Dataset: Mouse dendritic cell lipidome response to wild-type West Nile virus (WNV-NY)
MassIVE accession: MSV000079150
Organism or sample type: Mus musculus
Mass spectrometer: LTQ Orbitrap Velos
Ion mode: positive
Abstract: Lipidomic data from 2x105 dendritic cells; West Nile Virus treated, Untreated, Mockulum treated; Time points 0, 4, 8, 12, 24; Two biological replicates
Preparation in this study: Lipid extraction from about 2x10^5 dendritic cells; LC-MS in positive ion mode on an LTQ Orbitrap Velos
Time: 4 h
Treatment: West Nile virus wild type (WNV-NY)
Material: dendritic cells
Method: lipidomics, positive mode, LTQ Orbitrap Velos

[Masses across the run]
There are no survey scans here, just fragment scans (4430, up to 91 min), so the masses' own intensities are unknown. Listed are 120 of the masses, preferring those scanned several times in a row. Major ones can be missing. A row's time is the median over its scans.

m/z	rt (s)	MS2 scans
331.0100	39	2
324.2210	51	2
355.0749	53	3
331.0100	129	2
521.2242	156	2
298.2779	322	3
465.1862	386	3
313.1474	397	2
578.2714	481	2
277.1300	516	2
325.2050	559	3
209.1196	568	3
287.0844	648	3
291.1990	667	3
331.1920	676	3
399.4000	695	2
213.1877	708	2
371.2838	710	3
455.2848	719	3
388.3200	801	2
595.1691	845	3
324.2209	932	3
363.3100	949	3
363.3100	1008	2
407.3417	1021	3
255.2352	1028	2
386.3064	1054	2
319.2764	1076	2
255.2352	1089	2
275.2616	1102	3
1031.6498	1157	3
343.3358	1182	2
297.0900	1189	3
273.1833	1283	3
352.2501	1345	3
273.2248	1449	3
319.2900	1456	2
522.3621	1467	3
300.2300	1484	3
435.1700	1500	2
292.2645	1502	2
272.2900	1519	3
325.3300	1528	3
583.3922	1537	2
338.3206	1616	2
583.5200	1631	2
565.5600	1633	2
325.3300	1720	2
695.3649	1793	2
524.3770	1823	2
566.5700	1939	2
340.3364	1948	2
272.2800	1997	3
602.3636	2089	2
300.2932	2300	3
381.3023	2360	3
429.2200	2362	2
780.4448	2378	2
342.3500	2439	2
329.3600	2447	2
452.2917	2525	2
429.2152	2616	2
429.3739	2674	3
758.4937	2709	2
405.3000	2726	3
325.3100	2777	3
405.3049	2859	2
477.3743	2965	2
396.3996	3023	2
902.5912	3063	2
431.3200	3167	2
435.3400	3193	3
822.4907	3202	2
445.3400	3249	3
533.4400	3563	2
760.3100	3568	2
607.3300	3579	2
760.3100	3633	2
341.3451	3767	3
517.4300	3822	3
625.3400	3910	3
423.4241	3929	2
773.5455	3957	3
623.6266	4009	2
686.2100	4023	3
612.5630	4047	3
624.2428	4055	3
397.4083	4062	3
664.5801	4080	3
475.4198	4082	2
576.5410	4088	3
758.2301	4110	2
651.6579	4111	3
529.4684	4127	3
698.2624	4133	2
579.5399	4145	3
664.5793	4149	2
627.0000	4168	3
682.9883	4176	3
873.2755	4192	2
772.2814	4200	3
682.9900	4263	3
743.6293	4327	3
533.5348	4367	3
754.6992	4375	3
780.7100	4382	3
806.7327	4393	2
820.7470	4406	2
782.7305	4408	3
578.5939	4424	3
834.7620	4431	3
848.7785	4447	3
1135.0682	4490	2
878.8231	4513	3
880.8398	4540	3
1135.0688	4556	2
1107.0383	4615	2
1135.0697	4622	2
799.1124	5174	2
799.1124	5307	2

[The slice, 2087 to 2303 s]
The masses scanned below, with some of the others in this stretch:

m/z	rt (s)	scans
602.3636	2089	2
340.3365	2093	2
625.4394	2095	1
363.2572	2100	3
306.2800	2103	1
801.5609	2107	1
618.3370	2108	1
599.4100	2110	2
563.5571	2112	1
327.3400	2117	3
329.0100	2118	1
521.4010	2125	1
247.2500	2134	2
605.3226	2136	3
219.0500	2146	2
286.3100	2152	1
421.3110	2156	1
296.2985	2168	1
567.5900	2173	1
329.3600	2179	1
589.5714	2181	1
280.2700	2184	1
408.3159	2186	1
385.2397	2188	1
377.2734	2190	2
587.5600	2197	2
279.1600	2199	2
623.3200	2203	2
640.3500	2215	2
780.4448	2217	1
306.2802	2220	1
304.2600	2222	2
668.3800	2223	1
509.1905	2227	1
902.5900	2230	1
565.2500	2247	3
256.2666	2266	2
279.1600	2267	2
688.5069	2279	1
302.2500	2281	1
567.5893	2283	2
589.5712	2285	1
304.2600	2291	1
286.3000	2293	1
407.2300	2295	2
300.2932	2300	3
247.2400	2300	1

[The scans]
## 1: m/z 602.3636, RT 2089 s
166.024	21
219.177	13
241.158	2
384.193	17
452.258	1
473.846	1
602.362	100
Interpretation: [M+Na]+ of C34H49N3O5; a weak lead is Cn1c(=O)n(Cc2cc(C(C)(C)C)c(O)c(C(C)(C)C)c2)c(=O)n(Cc2cc(C(C)(C)C)c(O)c(C(C)(C)C)c2)c1=O or something close to it. Confidence 0.52. Class: Benzene and substituted derivatives.
Fragment ions:
  166.024 C4H5N3NaO3+
  219.177 C15H23O+
  241.158 C15H22NaO+
  384.193 C19H27N3NaO4+
  602.362 precursor
Chance of each structure for C34H49N3O5 [M+Na]+:
  Cn1c(=O)n(Cc2cc(C(C)(C)C)c(O)c(C(C)(C)C)c2)c(=O)n(Cc2cc(C(C)(C)C)c(O)c(C(C)(C)C)c2)c1=O (46%)
  other (54%)

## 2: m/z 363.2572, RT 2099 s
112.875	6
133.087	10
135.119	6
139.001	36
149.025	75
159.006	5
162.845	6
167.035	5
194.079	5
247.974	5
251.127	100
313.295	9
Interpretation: Ion formula C22H35O4+; adduct and structure open. This scan alone may not settle the call.

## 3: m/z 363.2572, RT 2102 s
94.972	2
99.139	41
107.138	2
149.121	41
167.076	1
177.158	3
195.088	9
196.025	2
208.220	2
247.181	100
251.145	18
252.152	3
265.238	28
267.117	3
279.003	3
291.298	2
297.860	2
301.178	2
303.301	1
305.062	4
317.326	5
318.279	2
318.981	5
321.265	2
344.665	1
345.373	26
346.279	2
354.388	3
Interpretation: Ion formula probably C22H35O4+. This scan alone may not settle the call. Much of the strong signal is not assigned to this ion.

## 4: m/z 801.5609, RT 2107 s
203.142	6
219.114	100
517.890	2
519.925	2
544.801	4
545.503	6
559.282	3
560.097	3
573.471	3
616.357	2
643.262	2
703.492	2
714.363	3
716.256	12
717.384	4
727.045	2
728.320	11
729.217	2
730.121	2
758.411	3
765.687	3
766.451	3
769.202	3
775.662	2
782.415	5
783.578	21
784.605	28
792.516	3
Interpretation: Likely formula C48H69N3O6 ([M+NH4]+, ion C48H73N4O6+). Confidence 0.74. Class: Benzene and substituted derivatives. This ion alone may not settle the call.
Fragment ions:
  203.142 C9H19N2O3+
  219.114 C12H15N2O2+

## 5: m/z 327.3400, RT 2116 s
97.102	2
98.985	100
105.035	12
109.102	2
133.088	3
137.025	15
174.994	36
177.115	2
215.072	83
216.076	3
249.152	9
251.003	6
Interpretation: Ion formula C20H43N2O+; adduct and structure open. This scan alone may not settle the call.

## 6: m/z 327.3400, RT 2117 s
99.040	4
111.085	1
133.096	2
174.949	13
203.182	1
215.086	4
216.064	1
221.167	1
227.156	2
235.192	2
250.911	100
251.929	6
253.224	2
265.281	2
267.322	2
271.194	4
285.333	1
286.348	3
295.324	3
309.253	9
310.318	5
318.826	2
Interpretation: Ion formula C20H43N2O+; adduct and structure open. This scan alone may not settle the call. Much of the strong signal is not assigned to this ion.

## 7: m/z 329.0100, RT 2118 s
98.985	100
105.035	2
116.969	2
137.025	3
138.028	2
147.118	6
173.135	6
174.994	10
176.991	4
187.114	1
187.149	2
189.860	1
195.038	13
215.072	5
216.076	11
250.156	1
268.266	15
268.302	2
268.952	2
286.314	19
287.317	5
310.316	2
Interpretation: Unassigned.

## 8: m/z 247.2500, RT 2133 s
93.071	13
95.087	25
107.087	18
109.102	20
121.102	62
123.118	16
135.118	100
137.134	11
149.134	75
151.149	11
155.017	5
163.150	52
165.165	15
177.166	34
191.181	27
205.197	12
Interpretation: No confident match or formula.

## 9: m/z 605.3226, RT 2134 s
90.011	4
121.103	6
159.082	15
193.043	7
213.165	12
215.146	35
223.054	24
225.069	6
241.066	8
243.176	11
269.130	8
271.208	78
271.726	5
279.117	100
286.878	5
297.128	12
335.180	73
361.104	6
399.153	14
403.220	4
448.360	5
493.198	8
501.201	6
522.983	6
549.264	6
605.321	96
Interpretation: Likely Bis (2,4-di-tert-butylphenyl) pentaerythritol diphosphite, CC(C)(C)c1ccc(OP2OCC3(CO2)COP(Oc2ccc(C(C)(C)C)cc2C(C)(C)C)OC3)c(C(C)(C)C)c1 or a close isomer (C33H50O6P2, [M+H]+). Confidence 0.88. Class: Benzene and substituted derivatives.
Fragment ions:
  121.103 C9H13+
  159.082 C11H11O+
  213.165 C16H21+
  215.146 C15H19O+
  223.054 C11H12O3P+
  225.069 C11H14O3P+
  243.176 C17H23O+
  271.208 C19H27O+
  279.117 C15H20O3P+
  335.180 C19H28O3P+
  399.153 C19H29O5P2+
  403.220 C20H37O4P2+
  493.198 C25H35O6P2+ (loss of C8H16)
  605.321 precursor
Chance of each structure for C33H50O6P2 [M+H]+:
  Bis (2,4-di-tert-butylphenyl) pentaerythritol diphosphite, CC(C)(C)c1ccc(OP2OCC3(CO2)COP(Oc2ccc(C(C)(C)C)cc2C(C)(C)C)OC3)c(C(C)(C)C)c1 (40%)
  other (60%)

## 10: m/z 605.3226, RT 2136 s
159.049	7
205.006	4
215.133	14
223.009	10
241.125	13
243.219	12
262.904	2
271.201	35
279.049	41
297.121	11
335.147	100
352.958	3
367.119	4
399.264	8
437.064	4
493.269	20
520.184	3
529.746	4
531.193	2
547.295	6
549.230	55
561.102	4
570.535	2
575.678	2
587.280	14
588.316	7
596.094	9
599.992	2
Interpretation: Ion formula C33H51O6P2+; adduct and structure open. This scan alone may not settle the call.

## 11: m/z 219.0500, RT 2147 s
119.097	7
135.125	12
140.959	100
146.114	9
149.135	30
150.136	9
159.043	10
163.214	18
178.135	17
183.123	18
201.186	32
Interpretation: Ion formula C12H11O2S+; adduct and structure open. This scan alone may not settle the call. Much of the strong signal is not assigned to this ion.

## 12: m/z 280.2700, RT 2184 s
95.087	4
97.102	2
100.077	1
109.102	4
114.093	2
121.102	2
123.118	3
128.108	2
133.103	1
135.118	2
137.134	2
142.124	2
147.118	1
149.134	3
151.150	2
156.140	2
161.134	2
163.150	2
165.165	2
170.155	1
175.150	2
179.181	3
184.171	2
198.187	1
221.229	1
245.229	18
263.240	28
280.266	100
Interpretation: No annotation.

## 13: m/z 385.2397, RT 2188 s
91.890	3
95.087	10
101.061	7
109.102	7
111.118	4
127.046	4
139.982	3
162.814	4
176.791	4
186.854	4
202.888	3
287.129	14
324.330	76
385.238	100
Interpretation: Ion formula probably C22H34NaO4+.

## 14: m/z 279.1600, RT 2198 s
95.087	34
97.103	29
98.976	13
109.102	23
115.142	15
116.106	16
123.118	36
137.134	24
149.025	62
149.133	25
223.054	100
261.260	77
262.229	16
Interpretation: Low-mass fragments fit 149.133 C11H17+, 137.134 C10H17+, 123.118 C9H15+, 109.102 C8H13+, 97.103 C7H13+, 95.087 C7H11+.

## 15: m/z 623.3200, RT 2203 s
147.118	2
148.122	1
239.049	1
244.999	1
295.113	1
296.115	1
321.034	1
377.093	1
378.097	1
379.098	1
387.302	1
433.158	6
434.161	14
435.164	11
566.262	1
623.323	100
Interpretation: Ion formula probably C33H51O7P2+. The selected precursor is its M+2 isotope peak.

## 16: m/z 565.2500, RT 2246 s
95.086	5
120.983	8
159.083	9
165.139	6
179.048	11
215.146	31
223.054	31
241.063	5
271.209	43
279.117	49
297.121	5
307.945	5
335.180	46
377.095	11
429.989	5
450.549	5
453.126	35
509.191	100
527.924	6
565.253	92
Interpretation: Ion formula probably C29H43O7P2+. Confidence 0.58.
Fragment ions:
  95.086 C7H11+
  159.083 C11H11O+
  179.048 C6H12O4P+
  215.146 C15H19O+
  223.054 C11H12O3P+
  271.209 C19H27O+
  279.117 C15H20O3P+
  335.180 C19H28O3P+
  377.095 C15H23O7P2+ (loss of C14H20)
  453.126 C21H27O7P2+ (loss of C8H16)
  509.191 C25H35O7P2+ (loss of C4H8)
  565.253 precursor

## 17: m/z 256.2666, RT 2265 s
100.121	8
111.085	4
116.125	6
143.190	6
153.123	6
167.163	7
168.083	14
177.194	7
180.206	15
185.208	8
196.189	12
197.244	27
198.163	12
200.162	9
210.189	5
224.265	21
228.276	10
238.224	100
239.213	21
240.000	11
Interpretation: Ion formula probably C16H34NO+. This scan alone may not settle the call. Much of the strong signal is not assigned to this ion.

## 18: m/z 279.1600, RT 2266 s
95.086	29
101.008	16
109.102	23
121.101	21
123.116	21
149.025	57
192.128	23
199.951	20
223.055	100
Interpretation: Low-mass fragments fit 109.102 C8H13+, 95.086 C7H11+.

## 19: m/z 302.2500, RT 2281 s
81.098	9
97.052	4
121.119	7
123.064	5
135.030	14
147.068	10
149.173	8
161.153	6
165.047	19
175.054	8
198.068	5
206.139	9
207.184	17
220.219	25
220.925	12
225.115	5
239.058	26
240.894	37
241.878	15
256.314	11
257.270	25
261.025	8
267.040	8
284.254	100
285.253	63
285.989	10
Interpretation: Ion formula probably C20H32NO+. Much of the strong signal is not assigned to this ion.

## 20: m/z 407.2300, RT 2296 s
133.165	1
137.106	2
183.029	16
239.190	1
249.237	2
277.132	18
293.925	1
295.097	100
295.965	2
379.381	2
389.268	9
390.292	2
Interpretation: Ion formula C20H39O4S2+; adduct and structure open. This scan alone may not settle the call. Much of the strong signal is not assigned to this ion.

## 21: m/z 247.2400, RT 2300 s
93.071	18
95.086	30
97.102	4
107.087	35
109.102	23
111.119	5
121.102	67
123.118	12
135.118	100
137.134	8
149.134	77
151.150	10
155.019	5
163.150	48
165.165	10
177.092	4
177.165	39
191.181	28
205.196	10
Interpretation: Low-mass fragments fit 111.119 C8H15+. Formula candidates: C13H31N2O2+, score 0.24. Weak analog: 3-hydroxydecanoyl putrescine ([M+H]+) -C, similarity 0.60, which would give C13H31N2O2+.

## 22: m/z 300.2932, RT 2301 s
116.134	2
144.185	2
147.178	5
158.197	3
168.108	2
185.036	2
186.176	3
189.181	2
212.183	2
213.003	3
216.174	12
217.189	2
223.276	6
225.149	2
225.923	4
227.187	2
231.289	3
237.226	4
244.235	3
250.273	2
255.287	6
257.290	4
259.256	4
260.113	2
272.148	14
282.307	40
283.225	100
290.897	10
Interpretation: Ion formula probably C18H38NO2+. Much of the strong signal is not assigned to this ion.

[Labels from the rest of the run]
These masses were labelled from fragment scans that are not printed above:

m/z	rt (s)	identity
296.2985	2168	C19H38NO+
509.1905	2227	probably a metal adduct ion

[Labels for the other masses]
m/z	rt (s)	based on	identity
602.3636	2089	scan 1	tentatively Cn1c(=O)n(Cc2cc(C(C)(C)C)c(O)c(C(C)(C)C)c2)c(=O)n(Cc2cc(C(C)(C)C)c(O)c(C(C)(C)C)c2)c1=O or an isomer, C34H49N3O5 [M+Na]+, usually a lab contaminant
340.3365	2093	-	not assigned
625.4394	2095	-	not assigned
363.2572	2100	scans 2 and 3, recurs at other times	probably C22H35O4+ (perhaps background, or a peak's tail)
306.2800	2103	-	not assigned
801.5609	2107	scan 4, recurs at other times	probably C48H69N3O6 [M+NH4]+ (perhaps background, or a peak's tail)
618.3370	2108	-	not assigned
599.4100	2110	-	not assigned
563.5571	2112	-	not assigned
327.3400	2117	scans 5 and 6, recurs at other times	probably C20H43N2O+ (perhaps background, or a peak's tail)
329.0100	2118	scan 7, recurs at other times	not assigned (perhaps background, or a peak's tail)
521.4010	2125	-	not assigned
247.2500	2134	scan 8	not assigned
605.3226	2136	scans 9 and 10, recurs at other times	likely Bis (2,4-di-tert-butylphenyl) pentaerythritol diphosphite or an isomer, C33H50O6P2 [M+H]+, usually a lab contaminant (perhaps background, or a peak's tail)
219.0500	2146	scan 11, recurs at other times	probably C12H11O2S+ (the spectrum may be mixed) (perhaps background, or a peak's tail)
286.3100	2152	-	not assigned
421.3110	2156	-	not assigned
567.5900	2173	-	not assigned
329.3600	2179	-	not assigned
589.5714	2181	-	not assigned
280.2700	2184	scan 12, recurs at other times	not assigned (perhaps background, or a peak's tail)
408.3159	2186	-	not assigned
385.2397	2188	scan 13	tentatively C22H34NaO4+
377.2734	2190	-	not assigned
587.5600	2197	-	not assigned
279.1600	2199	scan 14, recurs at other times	not assigned (perhaps background, or a peak's tail)
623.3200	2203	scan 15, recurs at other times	perhaps an isotope peak of C33H51O7P2+ (perhaps background, or a peak's tail)
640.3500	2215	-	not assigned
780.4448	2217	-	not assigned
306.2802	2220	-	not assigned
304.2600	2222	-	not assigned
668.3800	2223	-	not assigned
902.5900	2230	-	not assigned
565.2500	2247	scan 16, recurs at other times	tentatively C29H43O7P2+ (perhaps background, or a peak's tail)
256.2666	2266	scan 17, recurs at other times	tentatively C16H34NO+ (the spectrum may be mixed) (perhaps background, or a peak's tail)
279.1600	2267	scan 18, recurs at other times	not assigned (perhaps background, or a peak's tail)
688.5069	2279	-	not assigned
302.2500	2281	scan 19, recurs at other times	tentatively C20H32NO+ (the spectrum may be mixed) (perhaps background, or a peak's tail)
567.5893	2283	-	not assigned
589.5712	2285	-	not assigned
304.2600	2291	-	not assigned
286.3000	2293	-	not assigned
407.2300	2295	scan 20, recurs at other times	probably C20H39O4S2+ (the spectrum may be mixed) (perhaps background, or a peak's tail)
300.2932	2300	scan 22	tentatively C18H38NO2+ (the spectrum may be mixed)
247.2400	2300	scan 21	not assigned